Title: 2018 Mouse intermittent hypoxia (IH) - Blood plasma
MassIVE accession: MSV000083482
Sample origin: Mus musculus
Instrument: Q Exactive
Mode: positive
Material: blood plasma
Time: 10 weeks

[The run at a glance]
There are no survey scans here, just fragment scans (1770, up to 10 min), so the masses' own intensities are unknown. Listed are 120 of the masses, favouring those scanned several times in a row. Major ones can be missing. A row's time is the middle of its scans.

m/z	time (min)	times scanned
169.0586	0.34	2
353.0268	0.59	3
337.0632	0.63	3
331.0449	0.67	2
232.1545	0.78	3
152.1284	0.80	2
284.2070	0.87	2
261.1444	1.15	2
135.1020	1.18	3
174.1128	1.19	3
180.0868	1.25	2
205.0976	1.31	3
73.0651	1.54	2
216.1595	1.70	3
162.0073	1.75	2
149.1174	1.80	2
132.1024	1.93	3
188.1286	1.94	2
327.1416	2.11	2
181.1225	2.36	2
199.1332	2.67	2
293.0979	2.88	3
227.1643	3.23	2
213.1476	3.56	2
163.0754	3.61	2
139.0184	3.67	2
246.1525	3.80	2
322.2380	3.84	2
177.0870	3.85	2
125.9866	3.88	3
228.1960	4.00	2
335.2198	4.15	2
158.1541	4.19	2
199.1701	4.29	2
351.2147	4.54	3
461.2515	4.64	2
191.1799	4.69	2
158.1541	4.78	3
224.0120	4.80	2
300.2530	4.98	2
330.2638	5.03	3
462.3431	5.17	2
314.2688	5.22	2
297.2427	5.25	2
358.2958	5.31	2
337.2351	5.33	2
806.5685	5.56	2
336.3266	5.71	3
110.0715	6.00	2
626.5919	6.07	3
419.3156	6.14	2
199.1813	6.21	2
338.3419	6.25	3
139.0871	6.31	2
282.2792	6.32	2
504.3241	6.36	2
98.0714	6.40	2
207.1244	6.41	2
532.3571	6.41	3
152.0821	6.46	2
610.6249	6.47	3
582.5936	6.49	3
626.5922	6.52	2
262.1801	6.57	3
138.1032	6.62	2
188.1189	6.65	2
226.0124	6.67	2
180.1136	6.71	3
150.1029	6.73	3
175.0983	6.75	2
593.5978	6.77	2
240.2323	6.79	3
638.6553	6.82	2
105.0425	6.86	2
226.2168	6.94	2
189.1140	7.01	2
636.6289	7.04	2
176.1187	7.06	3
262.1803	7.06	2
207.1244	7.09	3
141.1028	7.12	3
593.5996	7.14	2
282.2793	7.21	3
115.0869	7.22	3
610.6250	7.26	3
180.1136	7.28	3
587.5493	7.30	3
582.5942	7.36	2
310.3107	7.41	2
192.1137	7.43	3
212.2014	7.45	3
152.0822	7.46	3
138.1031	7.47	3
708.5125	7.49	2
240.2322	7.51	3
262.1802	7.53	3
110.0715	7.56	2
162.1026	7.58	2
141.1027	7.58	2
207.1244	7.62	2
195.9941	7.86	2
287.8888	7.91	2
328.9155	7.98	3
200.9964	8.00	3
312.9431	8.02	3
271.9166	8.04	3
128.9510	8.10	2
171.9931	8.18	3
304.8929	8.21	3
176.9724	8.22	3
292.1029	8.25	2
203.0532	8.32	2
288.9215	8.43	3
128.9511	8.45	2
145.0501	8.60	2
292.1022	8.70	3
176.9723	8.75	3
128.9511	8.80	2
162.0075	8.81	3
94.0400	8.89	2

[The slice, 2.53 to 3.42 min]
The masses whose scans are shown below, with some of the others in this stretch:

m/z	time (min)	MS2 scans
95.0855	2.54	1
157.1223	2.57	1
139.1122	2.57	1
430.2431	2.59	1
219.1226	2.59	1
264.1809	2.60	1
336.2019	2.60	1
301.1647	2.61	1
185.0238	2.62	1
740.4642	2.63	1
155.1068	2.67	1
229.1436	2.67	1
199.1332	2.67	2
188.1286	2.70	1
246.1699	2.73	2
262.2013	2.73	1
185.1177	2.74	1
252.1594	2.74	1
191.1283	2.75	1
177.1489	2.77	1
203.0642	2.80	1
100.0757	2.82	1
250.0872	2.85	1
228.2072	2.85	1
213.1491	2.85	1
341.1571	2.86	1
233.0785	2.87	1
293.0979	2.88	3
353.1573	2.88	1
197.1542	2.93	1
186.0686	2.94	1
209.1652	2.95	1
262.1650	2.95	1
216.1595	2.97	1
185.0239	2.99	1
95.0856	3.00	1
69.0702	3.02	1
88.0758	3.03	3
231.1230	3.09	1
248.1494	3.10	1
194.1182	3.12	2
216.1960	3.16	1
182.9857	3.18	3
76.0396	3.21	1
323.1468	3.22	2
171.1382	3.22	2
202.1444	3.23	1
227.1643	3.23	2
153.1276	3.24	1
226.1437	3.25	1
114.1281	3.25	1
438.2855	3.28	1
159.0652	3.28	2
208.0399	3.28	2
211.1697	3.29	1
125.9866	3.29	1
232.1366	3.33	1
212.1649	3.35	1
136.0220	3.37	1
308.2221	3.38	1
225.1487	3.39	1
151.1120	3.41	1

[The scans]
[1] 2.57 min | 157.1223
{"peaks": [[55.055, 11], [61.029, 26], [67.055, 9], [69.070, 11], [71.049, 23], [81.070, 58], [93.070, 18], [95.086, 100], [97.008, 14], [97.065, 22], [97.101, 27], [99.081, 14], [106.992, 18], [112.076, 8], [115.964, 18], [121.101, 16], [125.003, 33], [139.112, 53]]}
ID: Ion C9H17O2+, likely [M+H]+ of C9H16O2; structure open.
Peak formulas, by exact mass:
m/z 55.055 C4H7+ loss of C5H10O2
m/z 61.029 C2H5O2+ loss of C7H12
m/z 67.055 C5H7+ loss of C4H10O2
m/z 69.070 C5H9+ loss of C4H8O2
m/z 71.049 C4H7O+ loss of C5H10O
m/z 81.070 C6H9+ loss of C3H8O2
m/z 93.070 C7H9+
m/z 95.086 C7H11+ loss of C2H6O2
m/z 97.065 C6H9O+ loss of C3H8O
m/z 97.101 C7H13+ loss of C2H4O2
m/z 99.081 C6H11O+ loss of C3H6O
m/z 121.101 C9H13+ loss of 2 H2O
m/z 139.112 C9H15O+ loss of H2O

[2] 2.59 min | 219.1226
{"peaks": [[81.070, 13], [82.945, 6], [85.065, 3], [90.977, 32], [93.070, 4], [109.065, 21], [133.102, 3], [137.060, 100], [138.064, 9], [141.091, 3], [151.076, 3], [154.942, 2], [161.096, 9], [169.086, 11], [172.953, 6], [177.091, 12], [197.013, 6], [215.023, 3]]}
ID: Ion C10H19O5+, likely [M+H]+ of C10H18O5; structure open.
Peak formulas, by exact mass:
m/z 81.070 C6H9+ loss of C4H10O5
m/z 109.065 C7H9O+
m/z 137.060 C8H9O2+
m/z 169.086 C9H13O3+

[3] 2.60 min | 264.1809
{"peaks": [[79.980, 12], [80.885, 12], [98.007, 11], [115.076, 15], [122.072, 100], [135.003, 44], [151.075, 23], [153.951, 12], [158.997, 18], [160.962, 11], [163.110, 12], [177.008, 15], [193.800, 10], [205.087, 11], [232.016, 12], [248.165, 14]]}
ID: By mass alone: 122.072 C6H8N3+, 115.076 C6H11O2+.

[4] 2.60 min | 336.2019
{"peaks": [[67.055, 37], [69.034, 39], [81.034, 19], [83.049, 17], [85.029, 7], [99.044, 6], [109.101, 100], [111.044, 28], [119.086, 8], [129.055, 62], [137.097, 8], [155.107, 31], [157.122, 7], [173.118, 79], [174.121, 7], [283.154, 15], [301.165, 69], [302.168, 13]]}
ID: Ion C15H30NO7+, likely [M+NH4]+ of C15H26O7; structure open.
Peak formulas, by exact mass:
m/z 67.055 C5H7+
m/z 69.034 C4H5O+
m/z 81.034 C5H5O+
m/z 83.049 C5H7O+
m/z 85.029 C4H5O2+
m/z 99.044 C5H7O2+
m/z 109.101 C8H13+
m/z 111.044 C6H7O2+
m/z 119.086 C9H11+
m/z 129.055 C6H9O3+
m/z 137.097 C9H13O+
m/z 155.107 C9H15O2+ loss of C6H15NO5
m/z 157.122 C9H17O2+ loss of C6H13NO5
m/z 173.118 C9H17O3+ loss of C6H13NO4
m/z 283.154 C15H23O5+ loss of 2 H2O + NH3
m/z 301.165 C15H25O6+ loss of H2O + NH3

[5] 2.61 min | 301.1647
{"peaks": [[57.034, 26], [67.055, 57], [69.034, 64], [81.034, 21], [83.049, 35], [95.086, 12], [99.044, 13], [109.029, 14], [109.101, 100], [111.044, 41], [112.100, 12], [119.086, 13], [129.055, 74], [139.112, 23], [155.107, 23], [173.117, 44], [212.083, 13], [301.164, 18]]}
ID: Appears at about the same time as scan 4, and the two masses fit one molecule, C15H26O7, as [M+NH4]+ there and [M+H-H2O]+ here. That would make the ion C15H25O6+.
Peak formulas, by exact mass:
m/z 57.034 C3H5O+
m/z 67.055 C5H7+
m/z 69.034 C4H5O+
m/z 81.034 C5H5O+
m/z 83.049 C5H7O+
m/z 95.086 C7H11+
m/z 99.044 C5H7O2+
m/z 109.029 C6H5O2+ loss of C9H20O4
m/z 109.101 C8H13+ loss of C7H12O6
m/z 111.044 C6H7O2+ loss of C9H18O4
m/z 119.086 C9H11+ loss of C6H14O6
m/z 129.055 C6H9O3+ loss of C9H16O3
m/z 139.112 C9H15O+ loss of C6H10O5
m/z 155.107 C9H15O2+ loss of C6H10O4
m/z 173.117 C9H17O3+ loss of C6H8O3
m/z 301.164 C15H25O6+ precursor

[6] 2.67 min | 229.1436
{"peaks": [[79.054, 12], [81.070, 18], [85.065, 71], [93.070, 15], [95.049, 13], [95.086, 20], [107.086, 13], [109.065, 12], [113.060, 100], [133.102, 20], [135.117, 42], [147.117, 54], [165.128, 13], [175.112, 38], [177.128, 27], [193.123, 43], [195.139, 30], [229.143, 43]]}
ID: Ion C12H21O4+, likely [M+H]+ of C12H20O4; structure open.
Peak formulas, by exact mass:
m/z 79.054 C6H7+ loss of C6H14O4
m/z 81.070 C6H9+ loss of C6H12O4
m/z 85.065 C5H9O+ loss of C7H12O3
m/z 93.070 C7H9+ loss of C5H12O4
m/z 95.049 C6H7O+ loss of C6H14O3
m/z 95.086 C7H11+ loss of C5H10O4
m/z 107.086 C8H11+ loss of C4H10O4
m/z 109.065 C7H9O+ loss of C5H12O3
m/z 113.060 C6H9O2+ loss of C6H12O2
m/z 133.102 C10H13+
m/z 135.117 C10H15+ loss of C2H6O4
m/z 147.117 C11H15+
m/z 165.128 C11H17O+ loss of CH2O2 + H2O
m/z 175.112 C12H15O+ loss of 3 H2O
m/z 193.123 C12H17O2+ loss of 2 H2O
m/z 229.143 C12H21O4+ precursor

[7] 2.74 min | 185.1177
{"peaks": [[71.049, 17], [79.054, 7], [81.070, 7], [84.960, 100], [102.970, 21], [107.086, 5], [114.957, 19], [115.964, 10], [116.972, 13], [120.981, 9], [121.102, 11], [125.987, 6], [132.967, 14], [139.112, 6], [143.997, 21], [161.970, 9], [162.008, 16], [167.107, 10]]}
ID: Ion formula C10H17O3+; adduct and structure open. Another ion of the same compound would help confirm this. Some main peaks are unassigned, so the spectrum may be mixed.

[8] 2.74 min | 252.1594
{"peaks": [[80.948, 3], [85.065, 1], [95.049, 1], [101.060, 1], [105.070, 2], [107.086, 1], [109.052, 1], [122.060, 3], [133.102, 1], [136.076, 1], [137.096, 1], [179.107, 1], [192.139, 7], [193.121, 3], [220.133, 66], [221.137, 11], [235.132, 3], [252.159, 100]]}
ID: Ion C14H22NO3+, likely [M+H]+ of C14H21NO3; structure open.
Peak formulas, by exact mass:
m/z 192.139 C12H18NO+ loss of C2H4O2
m/z 220.133 C13H18NO2+ loss of CH4O
m/z 235.132 C14H19O3+ loss of NH3
m/z 252.159 C14H22NO3+ precursor

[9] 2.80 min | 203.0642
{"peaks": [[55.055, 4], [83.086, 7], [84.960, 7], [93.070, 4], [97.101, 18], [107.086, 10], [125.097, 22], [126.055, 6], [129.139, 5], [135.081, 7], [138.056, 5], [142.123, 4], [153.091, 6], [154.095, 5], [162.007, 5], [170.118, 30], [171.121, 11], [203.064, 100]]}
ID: No annotation.

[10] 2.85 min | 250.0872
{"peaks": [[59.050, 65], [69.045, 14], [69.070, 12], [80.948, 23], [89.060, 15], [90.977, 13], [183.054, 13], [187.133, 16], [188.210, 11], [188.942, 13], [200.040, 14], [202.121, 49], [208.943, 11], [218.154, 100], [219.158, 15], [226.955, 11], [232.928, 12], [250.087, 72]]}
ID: By mass alone: 89.060 C4H9O2+, 69.070 C5H9+, 69.045 C3H5N2+, 59.050 C3H7O+.

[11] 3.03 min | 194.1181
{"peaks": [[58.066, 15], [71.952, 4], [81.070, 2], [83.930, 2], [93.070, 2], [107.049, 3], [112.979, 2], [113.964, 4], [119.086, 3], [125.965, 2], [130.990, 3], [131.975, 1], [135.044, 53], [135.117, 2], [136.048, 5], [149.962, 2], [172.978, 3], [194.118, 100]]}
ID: Ion formula C11H16NO2+; adduct and structure open.
Peak formulas, by exact mass:
m/z 58.066 C3H8N+ loss of C8H8O2
m/z 93.070 C7H9+ loss of C4H7NO2
m/z 107.049 C7H7O+ loss of C4H9NO
m/z 119.086 C9H11+ loss of C2H5NO2
m/z 135.044 C8H7O2+ loss of C3H9N
m/z 135.117 C10H15+ loss of CHNO2
m/z 194.118 C11H16NO2+ precursor

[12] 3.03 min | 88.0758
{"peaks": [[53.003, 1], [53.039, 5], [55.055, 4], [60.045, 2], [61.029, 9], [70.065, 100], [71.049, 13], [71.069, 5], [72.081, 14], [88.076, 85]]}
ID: Ion C4H10NO+, likely [M+H]+ of C4H9NO; structure open.
Peak formulas, by exact mass:
m/z 53.039 C4H5+ loss of H2O + NH3
m/z 70.065 C4H8N+ loss of H2O
m/z 71.049 C4H7O+ loss of NH3
m/z 88.076 C4H10NO+ precursor
Possible structures for C4H9NO [M+H]+ (probability):
Isobutyramide, CC(C)C(N)=O (38%)
3-aminobutan-2-one, CC(=O)C(C)N (5%)
other (57%)

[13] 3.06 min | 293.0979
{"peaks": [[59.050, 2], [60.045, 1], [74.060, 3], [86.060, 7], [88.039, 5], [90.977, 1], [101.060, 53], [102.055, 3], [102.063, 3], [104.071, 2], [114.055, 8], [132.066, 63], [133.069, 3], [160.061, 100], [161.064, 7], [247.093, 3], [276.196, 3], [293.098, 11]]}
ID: Neutral formula C10H16N2O8 ([M+H]+); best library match EDTA, SMILES OC(=O)CN(CCN(CC(=O)O)CC(=O)O)CC(=O)O. Belongs to Organic acids and derivatives > Carboxylic acids and derivatives.
Peak formulas, by exact mass:
m/z 60.045 C2H6NO+
m/z 74.060 C3H8NO+
m/z 86.060 C4H8NO+
m/z 88.039 C3H6NO2+
m/z 102.055 C4H8NO2+ loss of C6H9NO6
m/z 104.071 C4H10NO2+ loss of C6H7NO6
m/z 114.055 C5H8NO2+ loss of C5H9NO6
m/z 132.066 C5H10NO3+ loss of C5H7NO5
m/z 160.061 C6H10NO4+ from *CCN(CC(=O)O)CC(=O)O
m/z 247.093 C9H15N2O6+ loss of CH2O2
m/z 293.098 C10H17N2O8+ precursor

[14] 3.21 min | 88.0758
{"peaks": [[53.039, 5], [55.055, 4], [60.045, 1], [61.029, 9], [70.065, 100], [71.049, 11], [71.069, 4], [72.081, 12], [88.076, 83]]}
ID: Ion C4H10NO+, likely [M+H]+ of C4H9NO; structure open.
Peak formulas, by exact mass:
m/z 53.039 C4H5+ loss of H2O + NH3
m/z 70.065 C4H8N+ loss of H2O
m/z 71.049 C4H7O+ loss of NH3
m/z 88.076 C4H10NO+ precursor
Possible structures for C4H9NO [M+H]+ (probability):
Isobutyramide, CC(C)C(N)=O (19%)
3-aminobutan-2-one, CC(=O)C(C)N (5%)
other (76%)

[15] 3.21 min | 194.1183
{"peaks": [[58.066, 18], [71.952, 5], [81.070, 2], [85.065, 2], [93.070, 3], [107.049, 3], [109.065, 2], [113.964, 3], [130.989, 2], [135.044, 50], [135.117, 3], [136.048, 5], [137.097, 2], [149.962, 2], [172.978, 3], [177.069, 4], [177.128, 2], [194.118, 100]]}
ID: Ion formula C11H16NO2+; adduct and structure open.
Peak formulas, by exact mass:
m/z 58.066 C3H8N+ loss of C8H8O2
m/z 81.070 C6H9+ loss of C5H7NO2
m/z 85.065 C5H9O+ loss of C6H7NO
m/z 93.070 C7H9+ loss of C4H7NO2
m/z 107.049 C7H7O+ loss of C4H9NO
m/z 109.065 C7H9O+ loss of C4H7NO
m/z 135.044 C8H7O2+ loss of C3H9N
m/z 135.117 C10H15+ loss of CHNO2
m/z 137.097 C9H13O+ loss of C2H3NO
m/z 194.118 C11H16NO2+ precursor

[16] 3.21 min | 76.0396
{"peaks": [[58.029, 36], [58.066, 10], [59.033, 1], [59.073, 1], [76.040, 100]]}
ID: Ion C2H6NO2+, likely [M+H]+ of C2H5NO2; structure open. Likely class: Carboxylic acids and derivatives.
Peak formulas, by exact mass:
m/z 58.029 C2H4NO+ loss of H2O
m/z 76.040 C2H6NO2+ precursor
Possible structures for C2H5NO2 [M+H]+ (probability):
Glycine, NCC(=O)O (45%)
other (55%)

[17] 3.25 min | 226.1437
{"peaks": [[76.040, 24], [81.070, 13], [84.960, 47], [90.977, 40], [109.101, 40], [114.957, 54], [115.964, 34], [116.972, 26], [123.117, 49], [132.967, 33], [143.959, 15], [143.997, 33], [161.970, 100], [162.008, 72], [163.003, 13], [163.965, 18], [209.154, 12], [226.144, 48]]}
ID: Ion formula C12H20NO3+; adduct and structure open. This scan alone may not settle the call. Some main peaks are unassigned, so the spectrum may be mixed.

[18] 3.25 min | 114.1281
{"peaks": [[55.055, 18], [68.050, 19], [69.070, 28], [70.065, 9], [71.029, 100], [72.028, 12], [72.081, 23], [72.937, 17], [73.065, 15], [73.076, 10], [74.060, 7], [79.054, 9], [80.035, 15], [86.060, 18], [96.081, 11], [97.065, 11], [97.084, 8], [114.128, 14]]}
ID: Ion formula probably C7H16N+. May be an in-source fragment.

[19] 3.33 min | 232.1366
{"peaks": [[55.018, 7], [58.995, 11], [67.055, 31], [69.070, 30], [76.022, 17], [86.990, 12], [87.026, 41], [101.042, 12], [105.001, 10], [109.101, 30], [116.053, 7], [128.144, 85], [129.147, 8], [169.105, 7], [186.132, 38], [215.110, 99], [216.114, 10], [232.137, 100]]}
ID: Tentatively 2-heptyl-1,3-thiazolidine-4-carboxylic acid, CCCCCCCC1NC(C(=O)O)CS1 (C11H21NO2S, [M+H]+). Likely class: Carboxylic acids and derivatives.
Peak formulas, by exact mass:
m/z 55.018 C3H3O+ loss of C8H19NOS
m/z 58.995 C2H3S+ loss of C9H19NO2
m/z 67.055 C5H7+ loss of C6H15NO2S
m/z 69.070 C5H9+ loss of C6H13NO2S
m/z 76.022 C2H6NS+ loss of C9H16O2
m/z 86.990 C3H3OS+ loss of C8H19NO
m/z 87.026 C4H7S+ loss of C7H15NO2
m/z 101.042 C5H9S+ loss of C6H13NO2
m/z 105.001 C3H5O2S+ loss of C8H17N
m/z 109.101 C8H13+ loss of C3H9NO2S
m/z 116.053 C5H10NS+ loss of C6H12O2
m/z 128.144 C8H18N+ loss of C3H4O2S
m/z 169.105 C10H17S+ loss of CH5NO2
m/z 186.132 C10H20NS+ loss of CH2O2
m/z 215.110 C11H19O2S+ loss of NH3
m/z 232.137 C11H22NO2S+ precursor
Possible structures for C11H21NO2S [M+H]+ (probability):
2-heptyl-1,3-thiazolidine-4-carboxylic acid, CCCCCCCC1NC(C(=O)O)CS1 (50%)
2-heptan-3-yl-1,3-thiazolidine-4-carboxylic acid, CCCCC(CC)C1NC(C(=O)O)CS1 (6%)
other (44%)

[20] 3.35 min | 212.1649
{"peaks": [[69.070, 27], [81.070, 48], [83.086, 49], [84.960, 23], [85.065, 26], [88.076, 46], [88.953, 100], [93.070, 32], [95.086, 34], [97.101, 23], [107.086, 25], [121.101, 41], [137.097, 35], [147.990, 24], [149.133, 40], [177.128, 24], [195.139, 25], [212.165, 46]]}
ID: Ion formula C12H22NO2+; adduct and structure open.
Peak formulas, by exact mass:
m/z 69.070 C5H9+ loss of C7H13NO2
m/z 81.070 C6H9+ loss of C6H13NO2
m/z 83.086 C6H11+ loss of C6H11NO2
m/z 85.065 C5H9O+ loss of C7H13NO
m/z 88.076 C4H10NO+ loss of C8H12O
m/z 93.070 C7H9+ loss of C5H13NO2
m/z 95.086 C7H11+ loss of C5H11NO2
m/z 97.101 C7H13+ loss of C5H9NO2
m/z 107.086 C8H11+ loss of C4H11NO2
m/z 121.101 C9H13+ loss of C3H9NO2
m/z 137.097 C9H13O+ loss of C3H9NO
m/z 149.133 C11H17+ loss of CH5NO2
m/z 177.128 C12H17O+ loss of H2O + NH3
m/z 195.139 C12H19O2+ loss of NH3
m/z 212.165 C12H22NO2+ precursor

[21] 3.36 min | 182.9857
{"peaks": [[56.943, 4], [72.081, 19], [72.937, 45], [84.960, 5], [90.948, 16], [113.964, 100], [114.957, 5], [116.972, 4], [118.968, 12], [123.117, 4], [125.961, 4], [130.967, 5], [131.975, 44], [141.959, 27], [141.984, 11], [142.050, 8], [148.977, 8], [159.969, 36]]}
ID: Reads as inorganic or metal-containing ion.

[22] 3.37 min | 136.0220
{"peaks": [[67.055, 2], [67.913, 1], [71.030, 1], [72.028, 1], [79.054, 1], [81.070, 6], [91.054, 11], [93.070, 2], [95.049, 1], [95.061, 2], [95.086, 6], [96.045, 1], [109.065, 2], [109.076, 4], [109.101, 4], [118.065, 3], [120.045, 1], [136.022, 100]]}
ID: No annotation.

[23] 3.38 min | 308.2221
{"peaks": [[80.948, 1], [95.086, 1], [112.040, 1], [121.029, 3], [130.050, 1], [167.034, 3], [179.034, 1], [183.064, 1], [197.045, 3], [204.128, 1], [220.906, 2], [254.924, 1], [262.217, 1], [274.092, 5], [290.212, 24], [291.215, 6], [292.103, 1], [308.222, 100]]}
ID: Ion C18H30NO3+, likely [M+H]+ of C18H29NO3; structure open. This scan alone may not settle the call.
Peak formulas, by exact mass:
m/z 112.040 C5H6NO2+ loss of C13H24O
m/z 121.029 C7H5O2+ loss of C11H25NO
m/z 290.212 C18H28NO2+ loss of H2O
m/z 308.222 C18H30NO3+ precursor
Possible structures for C18H29NO3 [M+H]+ (probability):
O=C(O)CC1(CN2CC3(CCCCC3)CC2=O)CCCCC1 (28%)
other (72%)

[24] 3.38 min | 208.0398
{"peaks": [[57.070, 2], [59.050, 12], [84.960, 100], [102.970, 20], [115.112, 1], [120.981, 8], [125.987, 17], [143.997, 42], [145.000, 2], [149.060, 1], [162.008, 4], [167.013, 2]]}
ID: Probably not a sample metabolite as such: calcium adduct ion, CaC7H10N3O2+.

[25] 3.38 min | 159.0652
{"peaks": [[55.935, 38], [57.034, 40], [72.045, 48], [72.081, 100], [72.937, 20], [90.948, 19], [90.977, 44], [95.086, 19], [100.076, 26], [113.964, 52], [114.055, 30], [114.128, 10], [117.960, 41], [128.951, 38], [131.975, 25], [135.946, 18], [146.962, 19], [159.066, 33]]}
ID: Ion formula C7H11O4+; adduct and structure open. May be an in-source fragment. Some main peaks are unassigned, so the spectrum may be mixed.

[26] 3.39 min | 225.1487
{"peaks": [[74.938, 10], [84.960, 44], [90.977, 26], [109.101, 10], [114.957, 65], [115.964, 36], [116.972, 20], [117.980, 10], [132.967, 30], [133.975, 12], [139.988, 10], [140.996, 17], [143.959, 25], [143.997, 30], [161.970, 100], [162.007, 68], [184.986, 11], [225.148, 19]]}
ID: Ion formula probably C13H21O3+. Another ion of the same compound would help confirm this. Some main peaks are unassigned, so the spectrum may be mixed.

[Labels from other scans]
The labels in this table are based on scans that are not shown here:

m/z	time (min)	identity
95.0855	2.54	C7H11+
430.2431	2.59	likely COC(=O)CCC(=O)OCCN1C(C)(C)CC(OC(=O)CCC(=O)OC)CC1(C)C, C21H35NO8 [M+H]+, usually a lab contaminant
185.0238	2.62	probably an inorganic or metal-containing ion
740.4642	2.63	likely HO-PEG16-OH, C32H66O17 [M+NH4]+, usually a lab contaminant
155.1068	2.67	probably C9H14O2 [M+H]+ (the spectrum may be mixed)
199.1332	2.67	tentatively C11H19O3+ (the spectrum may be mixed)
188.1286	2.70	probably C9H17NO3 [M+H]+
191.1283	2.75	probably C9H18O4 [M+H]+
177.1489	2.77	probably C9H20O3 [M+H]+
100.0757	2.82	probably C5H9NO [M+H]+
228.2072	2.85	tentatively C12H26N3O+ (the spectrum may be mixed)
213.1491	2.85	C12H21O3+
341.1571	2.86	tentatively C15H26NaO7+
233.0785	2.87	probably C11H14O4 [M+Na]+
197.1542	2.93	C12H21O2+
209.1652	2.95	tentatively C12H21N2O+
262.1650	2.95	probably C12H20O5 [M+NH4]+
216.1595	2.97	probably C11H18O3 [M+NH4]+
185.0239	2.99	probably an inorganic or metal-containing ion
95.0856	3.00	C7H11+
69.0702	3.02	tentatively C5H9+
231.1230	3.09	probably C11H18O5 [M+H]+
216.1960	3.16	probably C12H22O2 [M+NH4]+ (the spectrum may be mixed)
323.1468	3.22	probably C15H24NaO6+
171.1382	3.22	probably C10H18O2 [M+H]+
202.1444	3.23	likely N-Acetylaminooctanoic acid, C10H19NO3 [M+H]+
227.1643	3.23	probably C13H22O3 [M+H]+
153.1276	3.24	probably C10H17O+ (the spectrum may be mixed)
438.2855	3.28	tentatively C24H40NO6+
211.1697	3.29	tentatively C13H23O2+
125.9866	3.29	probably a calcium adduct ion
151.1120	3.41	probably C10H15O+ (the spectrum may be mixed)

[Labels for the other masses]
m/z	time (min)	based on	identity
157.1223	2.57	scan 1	probably C9H16O2 [M+H]+
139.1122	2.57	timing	probably [M+H-H2O]+ of the molecule that gives 157.1223 (C9H16O2)
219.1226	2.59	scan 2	probably C10H18O5 [M+H]+
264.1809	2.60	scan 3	unassigned
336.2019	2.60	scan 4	probably C15H26O7 [M+NH4]+
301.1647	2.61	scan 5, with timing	probably [M+H-H2O]+ of the molecule that gives 336.2019 (C15H26O7)
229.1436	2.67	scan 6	probably C12H20O4 [M+H]+
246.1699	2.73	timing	probably [M+NH4]+ of the molecule that gives 229.1436 (C12H20O4)
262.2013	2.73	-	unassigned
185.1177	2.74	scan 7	probably C10H17O3+ (the spectrum may be mixed)
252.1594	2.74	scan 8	probably C14H21NO3 [M+H]+
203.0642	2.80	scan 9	unassigned
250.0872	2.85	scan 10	unassigned
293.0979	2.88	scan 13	putatively EDTA, C10H16N2O8 [M+H]+, usually a lab contaminant
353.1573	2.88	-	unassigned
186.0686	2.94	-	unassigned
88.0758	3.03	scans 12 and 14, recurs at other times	probably C4H9NO [M+H]+ (perhaps background, or a peak's tail)
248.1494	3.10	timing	probably [M+NH4]+ of the molecule that gives 231.1230 (C11H18O5)
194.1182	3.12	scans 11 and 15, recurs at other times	C11H16NO2+ (perhaps background, or a peak's tail)
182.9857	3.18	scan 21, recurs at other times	probably an inorganic or metal-containing ion (perhaps background, or a peak's tail)
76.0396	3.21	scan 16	probably C2H5NO2 [M+H]+
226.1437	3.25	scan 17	probably C12H20NO3+ (the spectrum may be mixed)
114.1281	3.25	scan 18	tentatively C7H16N+
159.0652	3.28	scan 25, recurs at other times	probably C7H11O4+ (the spectrum may be mixed) (perhaps background, or a peak's tail)
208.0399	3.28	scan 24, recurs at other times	probably a calcium adduct ion (perhaps background, or a peak's tail)
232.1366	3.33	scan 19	tentatively 2-heptyl-1,3-thiazolidine-4-carboxylic acid, C11H21NO2S [M+H]+
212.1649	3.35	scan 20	C12H22NO2+
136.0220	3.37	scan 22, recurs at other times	unassigned (perhaps background, or a peak's tail)
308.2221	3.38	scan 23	probably C18H29NO3 [M+H]+
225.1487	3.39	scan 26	tentatively C13H21O3+ (the spectrum may be mixed)

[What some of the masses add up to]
- At 2.57 min, 2 masses probably come from one molecule, C9H16O2: 157.1223 [M+H]+ and 139.1122 [M+H-H2O]+.
- At 2.60 min, 2 masses probably come from one molecule, C15H26O7: 336.2019 [M+NH4]+ and 301.1647 [M+H-H2O]+.
- At 2.67 min, 2 masses probably come from one molecule, C12H20O4: 229.1436 [M+H]+ and 246.1699 [M+NH4]+.
- At 3.09 min, 2 masses probably come from one molecule, C11H18O5: 231.1230 [M+H]+ and 248.1494 [M+NH4]+.